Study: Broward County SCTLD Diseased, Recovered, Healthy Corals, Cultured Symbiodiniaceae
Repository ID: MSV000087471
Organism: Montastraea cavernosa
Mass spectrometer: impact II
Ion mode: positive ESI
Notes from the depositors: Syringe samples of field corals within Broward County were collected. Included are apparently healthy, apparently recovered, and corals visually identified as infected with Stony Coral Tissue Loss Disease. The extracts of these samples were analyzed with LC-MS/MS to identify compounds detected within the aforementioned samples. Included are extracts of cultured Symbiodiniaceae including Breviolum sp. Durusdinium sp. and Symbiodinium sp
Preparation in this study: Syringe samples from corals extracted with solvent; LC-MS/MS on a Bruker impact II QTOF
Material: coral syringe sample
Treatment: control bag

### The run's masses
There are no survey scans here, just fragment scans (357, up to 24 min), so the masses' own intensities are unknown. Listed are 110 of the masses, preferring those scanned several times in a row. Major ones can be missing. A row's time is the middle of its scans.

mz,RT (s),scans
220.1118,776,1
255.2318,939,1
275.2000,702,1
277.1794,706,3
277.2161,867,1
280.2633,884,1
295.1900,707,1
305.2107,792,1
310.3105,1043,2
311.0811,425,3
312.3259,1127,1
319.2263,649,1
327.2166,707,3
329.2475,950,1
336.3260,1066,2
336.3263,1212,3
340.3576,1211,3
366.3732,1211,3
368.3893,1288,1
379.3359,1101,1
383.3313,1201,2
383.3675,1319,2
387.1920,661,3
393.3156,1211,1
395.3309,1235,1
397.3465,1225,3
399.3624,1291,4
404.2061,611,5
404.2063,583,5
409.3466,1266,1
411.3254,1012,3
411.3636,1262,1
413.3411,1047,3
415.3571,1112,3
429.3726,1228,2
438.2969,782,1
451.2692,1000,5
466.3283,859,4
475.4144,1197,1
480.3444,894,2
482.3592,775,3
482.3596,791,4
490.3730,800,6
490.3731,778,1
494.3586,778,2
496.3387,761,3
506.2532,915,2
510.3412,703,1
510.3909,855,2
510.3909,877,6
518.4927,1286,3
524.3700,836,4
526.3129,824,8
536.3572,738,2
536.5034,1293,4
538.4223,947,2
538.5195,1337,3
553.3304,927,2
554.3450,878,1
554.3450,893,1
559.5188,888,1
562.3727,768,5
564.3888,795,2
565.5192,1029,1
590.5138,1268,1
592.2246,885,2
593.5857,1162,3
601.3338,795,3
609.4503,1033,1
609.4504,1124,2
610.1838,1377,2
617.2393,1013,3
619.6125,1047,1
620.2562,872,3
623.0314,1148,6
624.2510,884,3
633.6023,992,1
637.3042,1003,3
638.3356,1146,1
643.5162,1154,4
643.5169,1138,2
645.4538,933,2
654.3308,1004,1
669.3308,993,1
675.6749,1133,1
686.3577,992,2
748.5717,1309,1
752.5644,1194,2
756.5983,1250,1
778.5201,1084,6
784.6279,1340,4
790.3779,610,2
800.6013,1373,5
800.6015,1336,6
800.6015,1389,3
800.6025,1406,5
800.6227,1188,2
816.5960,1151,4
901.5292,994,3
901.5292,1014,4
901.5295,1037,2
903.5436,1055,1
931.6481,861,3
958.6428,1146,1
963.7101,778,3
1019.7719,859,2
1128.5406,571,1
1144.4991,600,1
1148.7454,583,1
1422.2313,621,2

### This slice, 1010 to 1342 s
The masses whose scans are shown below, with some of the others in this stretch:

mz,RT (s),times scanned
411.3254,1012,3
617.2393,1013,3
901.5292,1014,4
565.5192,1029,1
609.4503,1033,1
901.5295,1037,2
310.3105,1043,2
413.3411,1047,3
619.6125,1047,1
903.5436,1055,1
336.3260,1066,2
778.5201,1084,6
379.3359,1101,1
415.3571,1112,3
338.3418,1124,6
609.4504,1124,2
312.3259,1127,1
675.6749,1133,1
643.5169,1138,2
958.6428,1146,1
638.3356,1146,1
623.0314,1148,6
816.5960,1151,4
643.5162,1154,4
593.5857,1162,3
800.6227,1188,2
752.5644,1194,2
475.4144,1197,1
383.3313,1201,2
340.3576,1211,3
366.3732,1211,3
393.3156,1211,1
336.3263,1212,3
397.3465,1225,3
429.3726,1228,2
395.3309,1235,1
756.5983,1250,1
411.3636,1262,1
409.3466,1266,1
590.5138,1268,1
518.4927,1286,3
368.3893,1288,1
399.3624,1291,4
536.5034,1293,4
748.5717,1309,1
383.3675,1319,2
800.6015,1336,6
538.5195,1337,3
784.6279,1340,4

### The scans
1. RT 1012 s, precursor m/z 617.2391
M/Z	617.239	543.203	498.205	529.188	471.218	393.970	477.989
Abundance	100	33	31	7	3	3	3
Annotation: Ion formula probably C36H33N4O6+.
Fragment ions:
- 617.239 = precursor
- 543.203 = C33H27N4O4+ (C3H6O2 lost)
- 529.188 = C32H25N4O4+ (C4H8O2 lost)
- 498.205 = C34H28NO3+
Structure candidates for C36H32N4O6 [M+H]+, most likely first:
- 7% C=CC1=C(C)C2=NC1=CC1=NC(=CC3=NC4=C(C5=NC(=C2)C(C)=C5C=CC(=O)OC)C(O)(C(=O)OC)C(=O)C4=C3C)C(CC)=C1C (in silico)
- 3% C=CC1=C(C)c2cc3[nH]c(cc4nc(c5c6[nH]c(cc1n2)c(CC)c6C(=O)C5(O)C(=O)OC)C(C=CC(=O)O)=C4C)c(C)c3C=C (in silico)
- 90% not listed

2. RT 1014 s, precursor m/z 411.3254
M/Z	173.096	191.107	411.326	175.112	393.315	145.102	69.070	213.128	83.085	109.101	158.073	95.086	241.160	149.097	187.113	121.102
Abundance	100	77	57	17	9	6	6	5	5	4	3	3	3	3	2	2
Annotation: Composition C28H43O2+; not identified further. Likely class: Steroids and steroid derivatives.
Fragment ions:
- 411.326 = precursor
- 393.315 = C28H41O+ (H2O lost)
- 213.128 = C15H17O+
- 191.107 = C12H15O2+
- 175.112 = C12H15O+
- 173.096 = C12H13O+
- 145.102 = C11H13+
- 83.085 = C6H11+
- 69.070 = C5H9+

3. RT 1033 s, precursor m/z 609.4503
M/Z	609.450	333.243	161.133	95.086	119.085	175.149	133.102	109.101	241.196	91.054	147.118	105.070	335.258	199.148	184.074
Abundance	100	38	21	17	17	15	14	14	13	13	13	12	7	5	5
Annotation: Ion formula probably C39H61O5+.
Fragment ions:
- 609.450 = precursor
- 335.258 = C21H35O3+
- 333.243 = C21H33O3+
- 199.148 = C15H19+
- 175.149 = C13H19+
- 161.133 = C12H17+
- 147.118 = C11H15+
- 133.102 = C10H13+
- 119.085 = C9H11+
- 109.101 = C8H13+
- 105.070 = C8H9+
- 95.086 = C7H11+
- 91.054 = C7H7+

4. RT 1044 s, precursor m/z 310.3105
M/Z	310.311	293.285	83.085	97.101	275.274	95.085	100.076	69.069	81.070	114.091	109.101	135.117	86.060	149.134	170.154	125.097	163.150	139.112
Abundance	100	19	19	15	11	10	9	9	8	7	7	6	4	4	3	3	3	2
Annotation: Composition C20H40NO+; not identified further.
Fragment ions:
- 310.311 = precursor
- 293.285 = C20H37O+ (NH3 lost)
- 275.274 = C20H35+ (H2O + NH3 lost)
- 170.154 = C10H20NO+
- 139.112 = C9H15O+
- 135.117 = C10H15+
- 125.097 = C8H13O+
- 114.091 = C6H12NO+
- 109.101 = C8H13+
- 100.076 = C5H10NO+
- 97.101 = C7H13+
- 95.085 = C7H11+
- 86.060 = C4H8NO+
- 83.085 = C6H11+
- 81.070 = C6H9+
- 69.069 = C5H9+

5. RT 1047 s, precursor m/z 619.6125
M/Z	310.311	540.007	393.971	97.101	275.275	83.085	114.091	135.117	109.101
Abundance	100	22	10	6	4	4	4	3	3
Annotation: Ion formula probably C40H79N2O2+.
Fragment ions:
- 310.311 = C20H40NO+
- 97.101 = C7H13+

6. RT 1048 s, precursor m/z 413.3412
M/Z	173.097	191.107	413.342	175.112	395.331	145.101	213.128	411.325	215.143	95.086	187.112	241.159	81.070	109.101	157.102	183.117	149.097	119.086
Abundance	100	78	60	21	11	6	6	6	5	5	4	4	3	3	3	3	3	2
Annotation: Likely formula C28H44O2 ([M+H]+, ion C28H45O2+). Likely class: Steroids and steroid derivatives.
Fragment ions:
- 413.342 = precursor
- 395.331 = C28H43O+ (H2O lost)
- 215.143 = C15H19O+
- 213.128 = C15H17O+
- 191.107 = C12H15O2+
- 187.112 = C13H15O+
- 175.112 = C12H15O+
- 173.097 = C12H13O+
- 145.101 = C11H13+
- 95.086 = C7H11+
Structure candidates for C28H44O2 [M+H]+, most likely first:
- 20% CC(C)C(C)CCC(C)C1CCC2C3=C(CCC21C)C1(C)CCC(O)CC1=CC3=O (in silico)
- 80% not listed

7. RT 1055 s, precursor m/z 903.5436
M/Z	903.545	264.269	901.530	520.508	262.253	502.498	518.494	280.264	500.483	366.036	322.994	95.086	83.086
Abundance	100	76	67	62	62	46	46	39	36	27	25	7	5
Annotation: Small ions: 95.086 C7H11+, 83.086 C6H11+.

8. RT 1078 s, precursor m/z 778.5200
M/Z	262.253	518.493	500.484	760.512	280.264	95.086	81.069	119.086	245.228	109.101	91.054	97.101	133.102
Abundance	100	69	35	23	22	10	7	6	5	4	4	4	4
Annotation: Precursor loses H2O to 760.512. Small ions: 119.086 C9H11+, 95.086 C7H11+, 81.069 C6H9+.

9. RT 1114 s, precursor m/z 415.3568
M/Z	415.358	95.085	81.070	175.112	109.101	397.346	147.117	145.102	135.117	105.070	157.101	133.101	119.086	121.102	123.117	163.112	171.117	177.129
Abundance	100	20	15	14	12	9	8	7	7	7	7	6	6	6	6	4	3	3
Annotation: Composition C28H47O2+; not identified further. Likely class: Steroids and steroid derivatives.
Fragment ions:
- 415.358 = precursor
- 397.346 = C28H45O+ (H2O lost)
- 175.112 = C12H15O+
- 171.117 = C13H15+
- 163.112 = C11H15O+
- 157.101 = C12H13+
- 147.117 = C11H15+
- 135.117 = C10H15+
- 133.101 = C10H13+
- 123.117 = C9H15+
- 119.086 = C9H11+
- 109.101 = C8H13+
- 105.070 = C8H9+
- 95.085 = C7H11+
- 81.070 = C6H9+

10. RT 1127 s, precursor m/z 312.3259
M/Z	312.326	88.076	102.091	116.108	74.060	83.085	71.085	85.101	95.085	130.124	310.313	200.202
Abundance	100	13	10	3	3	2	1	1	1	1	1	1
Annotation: Composition C20H42NO+; not identified further. Likely class: Fatty Acyls.
Fragment ions:
- 312.326 = precursor
- 116.108 = C6H14NO+
- 102.091 = C5H12NO+
- 95.085 = C7H11+
- 88.076 = C4H10NO+
- 85.101 = C6H13+
- 83.085 = C6H11+
- 74.060 = C3H8NO+
- 71.085 = C5H11+

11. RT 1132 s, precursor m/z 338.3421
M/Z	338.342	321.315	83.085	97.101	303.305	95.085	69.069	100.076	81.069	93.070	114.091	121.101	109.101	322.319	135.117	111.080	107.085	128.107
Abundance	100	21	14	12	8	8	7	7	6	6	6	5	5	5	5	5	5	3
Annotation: Composition C22H44NO+; not identified further. Likely class: Fatty Acyls. Possibly formed in the source.
Fragment ions:
- 338.342 = precursor
- 321.315 = C22H41O+ (NH3 lost)
- 303.305 = C22H39+ (H2O + NH3 lost)
- 135.117 = C10H15+
- 128.107 = C7H14NO+
- 121.101 = C9H13+
- 114.091 = C6H12NO+
- 111.080 = C7H11O+
- 109.101 = C8H13+
- 107.085 = C8H11+
- 100.076 = C5H10NO+
- 97.101 = C7H13+
- 95.085 = C7H11+
- 93.070 = C7H9+
- 83.085 = C6H11+
- 81.069 = C6H9+
- 69.069 = C5H9+

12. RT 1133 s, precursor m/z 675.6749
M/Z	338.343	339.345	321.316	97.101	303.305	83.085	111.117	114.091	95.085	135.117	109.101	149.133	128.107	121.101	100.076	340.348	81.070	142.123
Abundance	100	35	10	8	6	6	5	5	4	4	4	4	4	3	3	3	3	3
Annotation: Composition C44H87N2O2+; not identified further. Likely class: Fatty Acyls.
Fragment ions:
- 338.343 = C22H44NO+
- 321.316 = C22H41O+
- 303.305 = C22H39+
- 135.117 = C10H15+
- 114.091 = C6H12NO+
- 111.117 = C8H15+
- 97.101 = C7H13+
- 95.085 = C7H11+
- 83.085 = C6H11+

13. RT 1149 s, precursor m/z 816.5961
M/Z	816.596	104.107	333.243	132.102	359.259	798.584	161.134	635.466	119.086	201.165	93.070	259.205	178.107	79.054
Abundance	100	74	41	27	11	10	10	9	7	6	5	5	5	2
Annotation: Precursor loses H2O to 798.584. Small ions: 132.102 C6H14NO2+, 119.086 C9H11+, 104.107 C5H14NO+, 93.070 C7H9+.

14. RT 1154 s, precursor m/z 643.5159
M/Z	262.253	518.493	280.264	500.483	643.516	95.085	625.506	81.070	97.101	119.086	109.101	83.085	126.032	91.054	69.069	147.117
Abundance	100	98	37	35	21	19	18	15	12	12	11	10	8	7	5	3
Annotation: Tentatively CCCCCCCCCC=CCCC=CC(O)C(COP(=O)(O)CCN)NC(=O)CCCCCCCCCCCCCCC or a related isomer (C36H71N2O5P, [M+H]+).
Fragment ions:
- 643.516 = precursor
- 625.506 = C36H70N2O4P+ (H2O lost)
- 518.493 = C34H64NO2+
- 500.483 = C34H62NO+
- 280.264 = C18H34NO+
- 262.253 = C18H32N+
- 126.032 = C2H9NO3P+
- 119.086 = C9H11+
- 109.101 = C8H13+
- 97.101 = C7H13+
- 95.085 = C7H11+
- 91.054 = C7H7+
- 83.085 = C6H11+
- 81.070 = C6H9+
- 69.069 = C5H9+

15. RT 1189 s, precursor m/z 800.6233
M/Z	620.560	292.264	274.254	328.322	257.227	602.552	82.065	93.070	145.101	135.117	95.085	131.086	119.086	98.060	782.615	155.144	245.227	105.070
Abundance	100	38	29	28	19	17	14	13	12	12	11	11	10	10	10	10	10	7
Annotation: Likely formula C45H85NO10 ([M+H]+, ion C45H86NO10+).
Fragment ions:
- 782.615 = C45H84NO9+ (H2O lost)
- 620.560 = C39H74NO4+
- 602.552 = C39H72NO3+
- 328.322 = C20H42NO2+
- 292.264 = C19H34NO+
- 274.254 = C19H32N+
- 257.227 = C19H29+
- 245.227 = C18H29+
- 145.101 = C11H13+
- 135.117 = C10H15+
- 119.086 = C9H11+
- 105.070 = C8H9+
- 98.060 = C5H8NO+
- 95.085 = C7H11+
- 93.070 = C7H9+
- 82.065 = C5H8N+

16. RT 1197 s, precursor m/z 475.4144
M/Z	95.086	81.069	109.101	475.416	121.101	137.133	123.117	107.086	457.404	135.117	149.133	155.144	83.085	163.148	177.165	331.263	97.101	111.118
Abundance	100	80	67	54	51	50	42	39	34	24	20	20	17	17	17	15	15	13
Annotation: Composition C31H55O3+; not identified further.
Fragment ions:
- 475.416 = precursor
- 457.404 = C31H53O2+ (H2O lost)
- 331.263 = C22H35O2+
- 163.148 = C12H19+
- 155.144 = C10H19O+
- 149.133 = C11H17+
- 137.133 = C10H17+
- 135.117 = C10H15+
- 123.117 = C9H15+
- 121.101 = C9H13+
- 109.101 = C8H13+
- 107.086 = C8H11+
- 97.101 = C7H13+
- 95.086 = C7H11+
- 83.085 = C6H11+
- 81.069 = C6H9+

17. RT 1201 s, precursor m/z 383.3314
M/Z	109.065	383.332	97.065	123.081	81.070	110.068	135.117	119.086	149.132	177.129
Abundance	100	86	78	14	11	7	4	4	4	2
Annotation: Composition C27H43O+; not identified further. Likely class: Steroids and steroid derivatives.
Fragment ions:
- 383.332 = precursor
- 135.117 = C10H15+
- 123.081 = C8H11O+
- 109.065 = C7H9O+
- 97.065 = C6H9O+
- 81.070 = C6H9+

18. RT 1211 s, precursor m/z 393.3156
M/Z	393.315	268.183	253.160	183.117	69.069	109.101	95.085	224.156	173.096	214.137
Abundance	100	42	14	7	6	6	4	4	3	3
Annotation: [M+H]+ of C28H40O; best candidate, uncertain: Ergosta-4,6,8(14),22-tetraen-3-one, CC(C)C(C)C=CC(C)C1CCC2=C3C=CC4=CC(=O)CCC4(C)C3CCC21C.
Fragment ions:
- 393.315 = precursor
- 268.183 = C19H24O+•
- 183.117 = C14H15+
- 173.096 = C12H13O+
- 109.101 = C8H13+
- 95.085 = C7H11+
- 69.069 = C5H9+
Structure candidates for C28H40O [M+H]+, most likely first:
- 61% Ergosta-4,6,8(14),22-tetraen-3-one, CC(C)C(C)C=CC(C)C1CCC2=C3C=CC4=CC(=O)CCC4(C)C3CCC21C
- 39% not listed

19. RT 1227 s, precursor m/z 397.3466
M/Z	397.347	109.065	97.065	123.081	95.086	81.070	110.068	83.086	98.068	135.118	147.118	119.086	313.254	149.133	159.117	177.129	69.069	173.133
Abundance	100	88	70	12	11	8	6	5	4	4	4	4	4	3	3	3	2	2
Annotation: Likely formula C28H44O ([M+H]+, ion C28H45O+). Likely class: Steroids and steroid derivatives.
Fragment ions:
- 397.347 = precursor
- 313.254 = C22H33O+ (C6H12 lost)
- 147.118 = C11H15+
- 135.118 = C10H15+
- 123.081 = C8H11O+
- 119.086 = C9H11+
- 109.065 = C7H9O+
- 97.065 = C6H9O+
- 95.086 = C7H11+
- 83.086 = C6H11+
- 81.070 = C6H9+

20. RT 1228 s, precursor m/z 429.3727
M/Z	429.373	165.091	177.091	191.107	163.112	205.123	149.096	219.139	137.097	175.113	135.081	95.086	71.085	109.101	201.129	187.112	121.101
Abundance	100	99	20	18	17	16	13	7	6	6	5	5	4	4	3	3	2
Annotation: Composition C29H49O2+; not identified further. Likely class: Prenol lipids.
Fragment ions:
- 429.373 = precursor
- 219.139 = C14H19O2+
- 205.123 = C13H17O2+
- 191.107 = C12H15O2+
- 177.091 = C11H13O2+
- 165.091 = C10H13O2+
- 163.112 = C11H15O+
- 149.096 = C10H13O+
- 137.097 = C9H13O+
- 135.081 = C9H11O+
- 109.101 = C8H13+
- 95.086 = C7H11+
- 71.085 = C5H11+

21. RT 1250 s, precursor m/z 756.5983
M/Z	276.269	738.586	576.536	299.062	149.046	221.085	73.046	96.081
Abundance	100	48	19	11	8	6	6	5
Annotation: Likely formula C43H81NO9 ([M+H]+, ion C43H82NO9+). Likely class: Sphingolipids.
Fragment ions:
- 738.586 = C43H80NO8+ (H2O lost)
- 576.536 = C37H70NO3+
- 276.269 = C19H34N+
- 96.081 = C6H10N+

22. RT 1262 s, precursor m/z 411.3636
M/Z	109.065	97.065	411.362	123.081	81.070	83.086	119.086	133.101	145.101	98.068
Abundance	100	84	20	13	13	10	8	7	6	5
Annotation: Likely formula C29H46O ([M+H]+, ion C29H47O+). Likely class: Steroids and steroid derivatives.
Fragment ions:
- 411.362 = precursor
- 145.101 = C11H13+
- 133.101 = C10H13+
- 123.081 = C8H11O+
- 119.086 = C9H11+
- 109.065 = C7H9O+
- 97.065 = C6H9O+
- 83.086 = C6H11+
- 81.070 = C6H9+
Structure candidates for C29H46O [M+H]+, most likely first:
- 21% Stigmasta-4,22-dien-3-one, CCC(C=CC(C)C1CCC2C3CCC4=CC(=O)CCC4(C)C3CCC12C)C(C)C
- 3% C=C(CCC(C)C1CCC2C3CCC4=CC(=O)CCC4(C)C3CCC12C)C(C)CC
- 76% not listed

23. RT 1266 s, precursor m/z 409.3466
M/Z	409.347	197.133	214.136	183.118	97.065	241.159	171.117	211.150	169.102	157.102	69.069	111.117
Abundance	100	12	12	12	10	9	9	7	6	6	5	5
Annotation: Ion formula probably C29H45O+. This scan alone may not settle the call.
Fragment ions:
- 409.347 = precursor
- 241.159 = C17H21O+
- 214.136 = C15H18O+•
- 197.133 = C15H17+
- 171.117 = C13H15+
- 169.102 = C13H13+
- 111.117 = C8H15+
- 97.065 = C6H9O+
- 69.069 = C5H9+
Structure candidates, most likely first:
- 8% CCC(CCC(C)C1CCC2=C3C=CC4=CC(=O)CCC4(C)C3CCC21C)C(C)C as [M+H]+
- 5% CCC(CCC(C)C1CCC2C1(C)CCC1C23C=CC2(CC(O)CCC12C)OO3)C(C)C as [M+H-2H2O]+
- 5% CCC(CCC(C)C1CCC2C3=C(CCC21C)C1(C)CCC(=O)C=C1C=C3)C(C)C as [M+H]+
- 82% not listed

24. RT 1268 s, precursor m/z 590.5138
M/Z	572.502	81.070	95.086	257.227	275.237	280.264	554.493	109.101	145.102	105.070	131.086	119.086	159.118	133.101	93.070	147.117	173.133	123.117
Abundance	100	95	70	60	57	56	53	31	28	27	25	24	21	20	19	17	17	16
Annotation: Tentatively the lipid Cer 37:4;O3 (C37H67NO4, [M+H]+).
Fragment ions:
- 572.502 = C37H66NO3+ (H2O lost)
- 554.493 = C37H64NO2+ (2 H2O lost)
- 280.264 = C18H34NO+
- 275.237 = C19H31O+
- 257.227 = C19H29+
- 173.133 = C13H17+
- 147.117 = C11H15+
- 145.102 = C11H13+
- 133.101 = C10H13+
- 131.086 = C10H11+
- 123.117 = C9H15+
- 119.086 = C9H11+
- 109.101 = C8H13+
- 105.070 = C8H9+
- 95.086 = C7H11+
- 93.070 = C7H9+
- 81.070 = C6H9+

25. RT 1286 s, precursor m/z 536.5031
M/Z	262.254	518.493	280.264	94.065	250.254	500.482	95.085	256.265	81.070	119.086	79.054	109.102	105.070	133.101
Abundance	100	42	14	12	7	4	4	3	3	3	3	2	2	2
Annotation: Likely formula C34H65NO3 ([M+H]+, ion C34H66NO3+).
Fragment ions:
- 518.493 = C34H64NO2+ (H2O lost)
- 500.482 = C34H62NO+ (2 H2O lost)
- 280.264 = C18H34NO+
- 262.254 = C18H32N+
- 250.254 = C17H32N+
- 95.085 = C7H11+
- 94.065 = C6H8N+

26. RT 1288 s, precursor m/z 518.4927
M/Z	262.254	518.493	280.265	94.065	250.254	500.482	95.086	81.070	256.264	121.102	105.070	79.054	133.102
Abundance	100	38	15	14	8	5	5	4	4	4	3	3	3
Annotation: Composition C34H64NO2+; not identified further.
Fragment ions:
- 518.493 = precursor
- 500.482 = C34H62NO+ (H2O lost)
- 262.254 = C18H32N+
- 95.086 = C7H11+
- 94.065 = C6H8N+
- 81.070 = C6H9+

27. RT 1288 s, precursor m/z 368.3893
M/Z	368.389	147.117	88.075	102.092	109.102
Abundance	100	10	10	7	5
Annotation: Composition C24H50NO+; not identified further. Likely class: Fatty Acyls.
Fragment ions:
- 368.389 = precursor
- 102.092 = C5H12NO+
- 88.075 = C4H10NO+

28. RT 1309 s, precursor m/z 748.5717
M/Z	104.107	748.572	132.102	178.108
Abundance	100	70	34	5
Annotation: Ion formula probably C44H78NO8+.
Fragment ions:
- 748.572 = precursor
- 178.108 = C7H16NO4+
- 132.102 = C6H14NO2+
- 104.107 = C5H14NO+

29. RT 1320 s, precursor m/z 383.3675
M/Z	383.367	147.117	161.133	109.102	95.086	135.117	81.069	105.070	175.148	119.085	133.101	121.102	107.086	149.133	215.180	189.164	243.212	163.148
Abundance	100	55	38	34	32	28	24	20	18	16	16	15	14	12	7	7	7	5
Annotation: Composition C28H47+; not identified further. Likely class: Steroids and steroid derivatives.
Fragment ions:
- 383.367 = precursor
- 243.212 = C18H27+
- 189.164 = C14H21+
- 175.148 = C13H19+
- 163.148 = C12H19+
- 161.133 = C12H17+
- 149.133 = C11H17+
- 147.117 = C11H15+
- 135.117 = C10H15+
- 133.101 = C10H13+
- 121.102 = C9H13+
- 119.085 = C9H11+
- 109.102 = C8H13+
- 107.086 = C8H11+
- 105.070 = C8H9+
- 95.086 = C7H11+
- 81.069 = C6H9+

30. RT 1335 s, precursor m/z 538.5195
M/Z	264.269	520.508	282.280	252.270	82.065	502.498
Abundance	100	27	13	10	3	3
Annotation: The fragments point to ceramide: Cer 18:1;O2/16:0, C34H67NO3, [M+H]+. Double-bond positions are not determined.
Fragment ions:
- 520.508 = C34H66NO2+ (H2O lost)
- 282.280 = C18H36NO+
- 264.269 = C18H34N+
- 252.270 = C17H34N+

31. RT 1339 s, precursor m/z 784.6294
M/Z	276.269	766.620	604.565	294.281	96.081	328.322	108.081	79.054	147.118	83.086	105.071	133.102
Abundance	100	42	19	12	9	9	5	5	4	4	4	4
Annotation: Precursor loses H2O to 766.620, C6H12O6 to 604.565. Small ions: 108.081 C7H10N+, 96.081 C6H10N+.

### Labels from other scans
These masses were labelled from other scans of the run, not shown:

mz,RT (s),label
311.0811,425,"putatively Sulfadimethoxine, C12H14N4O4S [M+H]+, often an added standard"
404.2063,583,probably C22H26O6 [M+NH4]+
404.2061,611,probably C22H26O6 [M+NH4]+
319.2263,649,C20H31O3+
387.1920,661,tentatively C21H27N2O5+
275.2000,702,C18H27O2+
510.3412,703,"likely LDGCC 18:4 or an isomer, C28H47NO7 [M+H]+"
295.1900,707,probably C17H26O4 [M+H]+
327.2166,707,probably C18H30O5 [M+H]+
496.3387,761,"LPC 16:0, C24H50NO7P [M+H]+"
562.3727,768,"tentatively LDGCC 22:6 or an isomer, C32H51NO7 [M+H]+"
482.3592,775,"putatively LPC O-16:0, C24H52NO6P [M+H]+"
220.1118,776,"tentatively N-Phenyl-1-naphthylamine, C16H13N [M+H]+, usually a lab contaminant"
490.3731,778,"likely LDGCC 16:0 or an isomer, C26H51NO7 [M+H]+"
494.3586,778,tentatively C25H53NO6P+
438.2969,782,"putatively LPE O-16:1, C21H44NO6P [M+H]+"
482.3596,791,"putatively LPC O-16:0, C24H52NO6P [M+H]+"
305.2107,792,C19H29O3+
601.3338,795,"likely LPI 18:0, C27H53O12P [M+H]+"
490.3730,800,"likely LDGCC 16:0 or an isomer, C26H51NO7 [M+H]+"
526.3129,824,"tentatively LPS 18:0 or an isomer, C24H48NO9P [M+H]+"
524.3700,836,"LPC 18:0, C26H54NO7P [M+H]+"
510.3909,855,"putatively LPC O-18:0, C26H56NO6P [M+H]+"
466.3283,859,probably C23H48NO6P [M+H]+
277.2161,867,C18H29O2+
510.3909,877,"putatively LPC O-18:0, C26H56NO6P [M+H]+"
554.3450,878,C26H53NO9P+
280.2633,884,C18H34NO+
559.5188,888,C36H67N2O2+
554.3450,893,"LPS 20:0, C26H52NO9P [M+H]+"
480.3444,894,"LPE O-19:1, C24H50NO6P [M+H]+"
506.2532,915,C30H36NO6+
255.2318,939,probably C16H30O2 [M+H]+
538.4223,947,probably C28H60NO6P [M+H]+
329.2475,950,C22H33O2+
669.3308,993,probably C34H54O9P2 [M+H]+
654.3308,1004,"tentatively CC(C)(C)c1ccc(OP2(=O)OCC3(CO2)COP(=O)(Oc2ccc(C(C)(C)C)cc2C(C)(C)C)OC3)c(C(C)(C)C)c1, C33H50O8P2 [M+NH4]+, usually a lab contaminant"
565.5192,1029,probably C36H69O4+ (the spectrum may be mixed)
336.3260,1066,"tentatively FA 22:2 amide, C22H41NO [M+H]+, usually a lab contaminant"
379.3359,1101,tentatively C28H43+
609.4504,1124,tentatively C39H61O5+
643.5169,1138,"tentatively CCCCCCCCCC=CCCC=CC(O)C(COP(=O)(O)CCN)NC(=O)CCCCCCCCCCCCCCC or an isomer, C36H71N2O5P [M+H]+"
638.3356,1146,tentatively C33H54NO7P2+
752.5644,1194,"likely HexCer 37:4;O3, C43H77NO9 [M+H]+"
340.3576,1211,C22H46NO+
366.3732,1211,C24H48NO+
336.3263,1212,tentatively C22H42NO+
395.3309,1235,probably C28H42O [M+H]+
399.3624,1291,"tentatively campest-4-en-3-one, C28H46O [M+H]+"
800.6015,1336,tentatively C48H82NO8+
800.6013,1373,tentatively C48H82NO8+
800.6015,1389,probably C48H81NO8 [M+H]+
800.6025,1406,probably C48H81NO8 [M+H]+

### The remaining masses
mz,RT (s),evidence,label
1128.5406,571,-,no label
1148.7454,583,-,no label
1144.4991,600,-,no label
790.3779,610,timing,probably [2M+NH4]+ of the molecule that gives 404.2061 (C22H26O6)
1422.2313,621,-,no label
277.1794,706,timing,probably [M+H-H2O]+ of the molecule that gives 295.1900 (C17H26O4)
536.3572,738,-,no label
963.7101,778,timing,probably [2M+H]+ of the molecule that gives 482.3592 (putatively LPC O-16:0)
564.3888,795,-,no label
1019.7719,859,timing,probably [2M+H]+ of the molecule that gives 510.3909 (putatively LPC O-18:0)
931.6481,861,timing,probably [2M+H]+ of the molecule that gives 466.3283 (C23H48NO6P)
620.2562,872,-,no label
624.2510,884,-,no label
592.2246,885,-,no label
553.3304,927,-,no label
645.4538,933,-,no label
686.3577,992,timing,probably [M+NH4]+ of the molecule that gives 669.3308 (C34H54O9P2)
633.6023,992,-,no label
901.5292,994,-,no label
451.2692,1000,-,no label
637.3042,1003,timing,"probably [M+H]+ of the molecule that gives 654.3308 (C33H50O8P2), usually a lab contaminant"
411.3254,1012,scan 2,C28H43O2+
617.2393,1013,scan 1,tentatively C36H33N4O6+
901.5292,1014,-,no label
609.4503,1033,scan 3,tentatively C39H61O5+
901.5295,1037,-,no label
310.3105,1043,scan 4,C20H40NO+
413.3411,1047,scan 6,probably C28H44O2 [M+H]+
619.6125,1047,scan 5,tentatively C40H79N2O2+
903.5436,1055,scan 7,no label
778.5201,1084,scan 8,no label
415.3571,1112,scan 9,C28H47O2+
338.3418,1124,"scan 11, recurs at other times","C22H44NO+ (perhaps background, or a peak's tail)"
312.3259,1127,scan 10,C20H42NO+
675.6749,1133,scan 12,C44H87N2O2+
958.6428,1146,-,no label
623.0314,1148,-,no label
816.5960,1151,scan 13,no label
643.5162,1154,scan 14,"tentatively CCCCCCCCCC=CCCC=CC(O)C(COP(=O)(O)CCN)NC(=O)CCCCCCCCCCCCCCC or an isomer, C36H71N2O5P [M+H]+"
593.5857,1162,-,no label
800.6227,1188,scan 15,probably C45H85NO10 [M+H]+
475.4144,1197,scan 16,C31H55O3+
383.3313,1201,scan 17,C27H43O+
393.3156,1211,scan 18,"tentatively Ergosta-4,6,8(14),22-tetraen-3-one, C28H40O [M+H]+"
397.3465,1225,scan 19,probably C28H44O [M+H]+
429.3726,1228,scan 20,C29H49O2+
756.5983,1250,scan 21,probably C43H81NO9 [M+H]+
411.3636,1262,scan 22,probably C29H46O [M+H]+
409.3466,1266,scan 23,tentatively C29H45O+
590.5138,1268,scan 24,"tentatively Cer 37:4;O3, C37H67NO4 [M+H]+"
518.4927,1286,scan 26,C34H64NO2+
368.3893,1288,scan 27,C24H50NO+
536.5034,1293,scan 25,probably C34H65NO3 [M+H]+
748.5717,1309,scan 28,tentatively C44H78NO8+
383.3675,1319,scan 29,C28H47+
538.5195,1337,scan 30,"Cer 18:1;O2/16:0, C34H67NO3 [M+H]+"
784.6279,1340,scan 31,no label
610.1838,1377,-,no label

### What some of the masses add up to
- At 611 s, 2 masses probably come from one molecule, C22H26O6: 404.2061 [M+NH4]+ and 790.3779 [2M+NH4]+.
- At 707 s, 2 masses probably come from one molecule, C17H26O4: 295.1900 [M+H]+ and 277.1794 [M+H-H2O]+.
- At 775 s, 2 masses probably come from one molecule, putatively LPC O-16:0 (C24H52NO6P): 482.3592 [M+H]+ and 963.7101 [2M+H]+.
- At 855 s, 2 masses probably come from one molecule, putatively LPC O-18:0 (C26H56NO6P): 510.3909 [M+H]+ and 1019.7719 [2M+H]+.
- At 859 s, 2 masses probably come from one molecule, C23H48NO6P: 466.3283 [M+H]+ and 931.6481 [2M+H]+.
- At 993 s, 2 masses probably come from one molecule, C34H54O9P2: 669.3308 [M+H]+ and 686.3577 [M+NH4]+.
- At 1004 s, 2 masses probably come from one molecule, tentatively CC(C)(C)c1ccc(OP2(=O)OCC3(CO2)COP(=O)(Oc2ccc(C(C)(C)C)cc2C(C)(C)C)OC3)c(C(C)(C)C)c1 (C33H50O8P2), usually a lab contaminant: 654.3308 [M+NH4]+ and 637.3042 [M+H]+.